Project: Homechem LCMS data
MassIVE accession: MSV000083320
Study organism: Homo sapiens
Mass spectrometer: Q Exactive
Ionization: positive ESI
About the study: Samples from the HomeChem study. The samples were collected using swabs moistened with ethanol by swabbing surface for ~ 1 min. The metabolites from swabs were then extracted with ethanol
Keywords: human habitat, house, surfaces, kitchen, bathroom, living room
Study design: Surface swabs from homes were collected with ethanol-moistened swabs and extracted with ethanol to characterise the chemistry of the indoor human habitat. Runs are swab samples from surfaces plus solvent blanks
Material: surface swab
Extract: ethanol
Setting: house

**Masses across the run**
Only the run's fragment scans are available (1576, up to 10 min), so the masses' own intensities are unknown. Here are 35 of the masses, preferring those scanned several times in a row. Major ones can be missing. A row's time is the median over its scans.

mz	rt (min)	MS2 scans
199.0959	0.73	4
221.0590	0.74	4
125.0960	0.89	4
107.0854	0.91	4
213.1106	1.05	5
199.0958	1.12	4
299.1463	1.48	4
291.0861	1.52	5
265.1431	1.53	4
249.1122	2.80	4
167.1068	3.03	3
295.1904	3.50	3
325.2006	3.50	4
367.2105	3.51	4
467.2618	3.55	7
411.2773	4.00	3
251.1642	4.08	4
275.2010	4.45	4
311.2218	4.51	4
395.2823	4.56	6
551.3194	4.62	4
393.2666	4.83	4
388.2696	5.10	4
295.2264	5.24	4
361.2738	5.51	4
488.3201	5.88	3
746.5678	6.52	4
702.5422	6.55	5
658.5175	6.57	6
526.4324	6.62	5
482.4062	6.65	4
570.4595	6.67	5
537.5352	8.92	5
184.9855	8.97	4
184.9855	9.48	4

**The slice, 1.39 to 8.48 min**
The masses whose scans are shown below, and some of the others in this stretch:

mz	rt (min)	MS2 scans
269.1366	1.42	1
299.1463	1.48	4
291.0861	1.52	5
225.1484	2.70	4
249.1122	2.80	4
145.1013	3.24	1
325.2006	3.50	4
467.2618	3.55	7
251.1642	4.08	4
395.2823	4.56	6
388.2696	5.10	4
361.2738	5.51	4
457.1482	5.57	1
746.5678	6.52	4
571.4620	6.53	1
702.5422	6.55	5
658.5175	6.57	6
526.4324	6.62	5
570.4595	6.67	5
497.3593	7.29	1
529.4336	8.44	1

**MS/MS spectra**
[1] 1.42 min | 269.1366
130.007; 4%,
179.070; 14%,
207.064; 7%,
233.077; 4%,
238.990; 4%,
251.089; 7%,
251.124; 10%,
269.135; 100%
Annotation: Ion formula probably C12H22NaO5+. A better scan would help confirm this.

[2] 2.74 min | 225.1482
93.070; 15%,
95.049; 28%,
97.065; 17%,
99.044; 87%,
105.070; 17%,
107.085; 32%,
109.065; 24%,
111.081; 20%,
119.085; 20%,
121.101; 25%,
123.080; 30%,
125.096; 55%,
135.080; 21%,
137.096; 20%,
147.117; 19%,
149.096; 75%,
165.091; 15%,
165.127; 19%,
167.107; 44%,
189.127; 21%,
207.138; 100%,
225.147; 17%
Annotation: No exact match. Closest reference: 9-Epiblumenol B, CC1=CC(=O)CC(C)(C)C1(O)CCC(C)O ([M+H-H2O]+ 209.1536), shifted by +15.9949 (+O). Ion formula C13H21O3+. The link is tentative.
Annotated peaks: 93.070: C7H9+ (loss of C6H12O3); 95.049: C6H7O+ (loss of C7H14O2); 97.065: C6H9O+ (loss of C7H12O2); 99.044: C5H7O2+ (loss of C8H14O); 105.070: C8H9+ (loss of C5H12O3); 107.085: C8H11+ (loss of C5H10O3); 109.065: C7H9O+ (loss of C6H12O2); 111.081: C7H11O+ (loss of C6H10O2); 119.085: C9H11+ (loss of C4H10O3); 137.096: C9H13O+ (loss of C4H8O2); 147.117: C11H15+ (loss of C2H6O3); 149.096: C10H13O+ (loss of C3H8O2); 165.091: C10H13O2+ (loss of C3H8O); 165.127: C11H17O+ (loss of C2H4O2); 167.107: C10H15O2+ (loss of C3H6O); 189.127: C13H17O+ (loss of 2 H2O); 207.138: C13H19O2+ (loss of H2O); 225.147: C13H21O3+ (precursor)

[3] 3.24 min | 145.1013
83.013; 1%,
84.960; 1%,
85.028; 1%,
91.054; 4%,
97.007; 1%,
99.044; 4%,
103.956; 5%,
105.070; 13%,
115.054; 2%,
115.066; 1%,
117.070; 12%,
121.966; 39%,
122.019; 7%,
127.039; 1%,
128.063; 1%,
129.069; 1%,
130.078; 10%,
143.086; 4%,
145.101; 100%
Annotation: Composition C11H13+; not identified further.

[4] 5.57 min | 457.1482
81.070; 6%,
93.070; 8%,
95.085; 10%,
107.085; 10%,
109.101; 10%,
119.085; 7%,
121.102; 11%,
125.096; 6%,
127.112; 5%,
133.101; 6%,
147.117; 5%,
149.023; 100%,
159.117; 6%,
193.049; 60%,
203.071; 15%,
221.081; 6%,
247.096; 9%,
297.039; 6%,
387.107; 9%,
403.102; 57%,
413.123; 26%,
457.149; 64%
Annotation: Ion formula probably C24H25O9+. Another ion of the same compound would help confirm this.
Annotated peaks: 81.070: C6H9+; 93.070: C7H9+; 95.085: C7H11+; 107.085: C8H11+; 109.101: C8H13+; 119.085: C9H11+; 127.112: C8H15O+; 147.117: C11H15+; 149.023: C8H5O3+; 159.117: C12H15+; 193.049: C10H9O4+; 203.071: C12H11O3+; 221.081: C12H13O4+; 247.096: C14H15O4+; 297.039: C16H9O6+ (loss of C8H16O3); 387.107: C20H19O8+ (loss of C4H6O); 403.102: C20H19O9+ (loss of C4H6); 413.123: C22H21O8+ (loss of C2H4O); 457.149: C24H25O9+ (precursor)

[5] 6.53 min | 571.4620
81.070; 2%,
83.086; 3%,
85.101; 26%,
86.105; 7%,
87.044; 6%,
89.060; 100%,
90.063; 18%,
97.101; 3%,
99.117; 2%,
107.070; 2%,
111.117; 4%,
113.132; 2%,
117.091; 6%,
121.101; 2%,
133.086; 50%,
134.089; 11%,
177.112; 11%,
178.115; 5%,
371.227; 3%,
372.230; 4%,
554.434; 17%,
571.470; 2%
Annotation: Tentatively CCCCCCCCCCCCCOCCOCCOCCOCCOCCOCCOCCOCCO or a related isomer (C29H60O9, [M+NH4]+). Likely class: Organooxygen compounds. The selected precursor is its M+1 isotope peak.

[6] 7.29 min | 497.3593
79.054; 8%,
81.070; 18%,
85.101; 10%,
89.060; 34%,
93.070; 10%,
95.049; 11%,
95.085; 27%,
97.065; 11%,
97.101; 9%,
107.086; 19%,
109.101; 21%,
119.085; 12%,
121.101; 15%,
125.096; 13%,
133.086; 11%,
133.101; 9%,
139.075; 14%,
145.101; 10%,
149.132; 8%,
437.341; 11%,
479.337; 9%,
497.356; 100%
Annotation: By mass alone: 149.132 C11H17+, 145.101 C11H13+, 119.085 C9H11+, 109.101 C8H13+, 107.086 C8H11+, 97.101 C7H13+, 97.065 C6H9O+, 95.085 C7H11+, 95.049 C6H7O+, 93.070 C7H9+, 89.060 C4H9O2+, 85.101 C6H13+, 81.070 C6H9+, 79.054 C6H7+. Possible markers: 89.060 (polyethylene glycol unit). Candidate ion formulas, none certain: C27H49N2O6+ 0.38; C25H54O7P+ 0.14. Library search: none.

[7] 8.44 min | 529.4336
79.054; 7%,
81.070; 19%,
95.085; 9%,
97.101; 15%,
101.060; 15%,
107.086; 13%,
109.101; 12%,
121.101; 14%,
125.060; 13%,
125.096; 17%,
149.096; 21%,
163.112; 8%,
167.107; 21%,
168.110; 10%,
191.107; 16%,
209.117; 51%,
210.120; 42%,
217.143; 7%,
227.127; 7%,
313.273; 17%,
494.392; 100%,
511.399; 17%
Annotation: By mass alone: 163.112 C11H15O+, 149.096 C10H13O+, 125.060 C7H9O2+, 109.101 C8H13+, 107.086 C8H11+, 101.060 C5H9O2+, 97.101 C7H13+, 95.085 C7H11+, 81.070 C6H9+, 79.054 C6H7+. No formula scored well. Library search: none.

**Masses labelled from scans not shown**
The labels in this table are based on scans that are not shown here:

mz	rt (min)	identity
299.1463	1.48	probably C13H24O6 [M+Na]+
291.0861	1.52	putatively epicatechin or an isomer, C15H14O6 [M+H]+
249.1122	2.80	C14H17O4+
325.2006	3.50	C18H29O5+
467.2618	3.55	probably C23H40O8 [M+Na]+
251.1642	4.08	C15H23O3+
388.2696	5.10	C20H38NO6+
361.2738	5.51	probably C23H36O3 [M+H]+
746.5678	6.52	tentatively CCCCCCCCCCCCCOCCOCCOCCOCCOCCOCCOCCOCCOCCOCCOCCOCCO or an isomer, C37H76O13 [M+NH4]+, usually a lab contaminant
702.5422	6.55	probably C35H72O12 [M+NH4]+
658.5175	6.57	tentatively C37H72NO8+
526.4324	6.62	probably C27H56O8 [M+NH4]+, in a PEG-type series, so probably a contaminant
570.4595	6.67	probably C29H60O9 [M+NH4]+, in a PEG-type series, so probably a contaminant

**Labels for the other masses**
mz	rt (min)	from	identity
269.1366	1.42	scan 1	tentatively C12H22NaO5+
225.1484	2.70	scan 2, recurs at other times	C13H21O3+ (perhaps background, or a peak's tail)
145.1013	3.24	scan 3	probably C11H13+
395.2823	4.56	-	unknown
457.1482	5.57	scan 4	tentatively C24H25O9+
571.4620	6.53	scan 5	perhaps an isotope peak of C29H64NO9+
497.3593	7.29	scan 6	unknown
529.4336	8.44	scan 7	unknown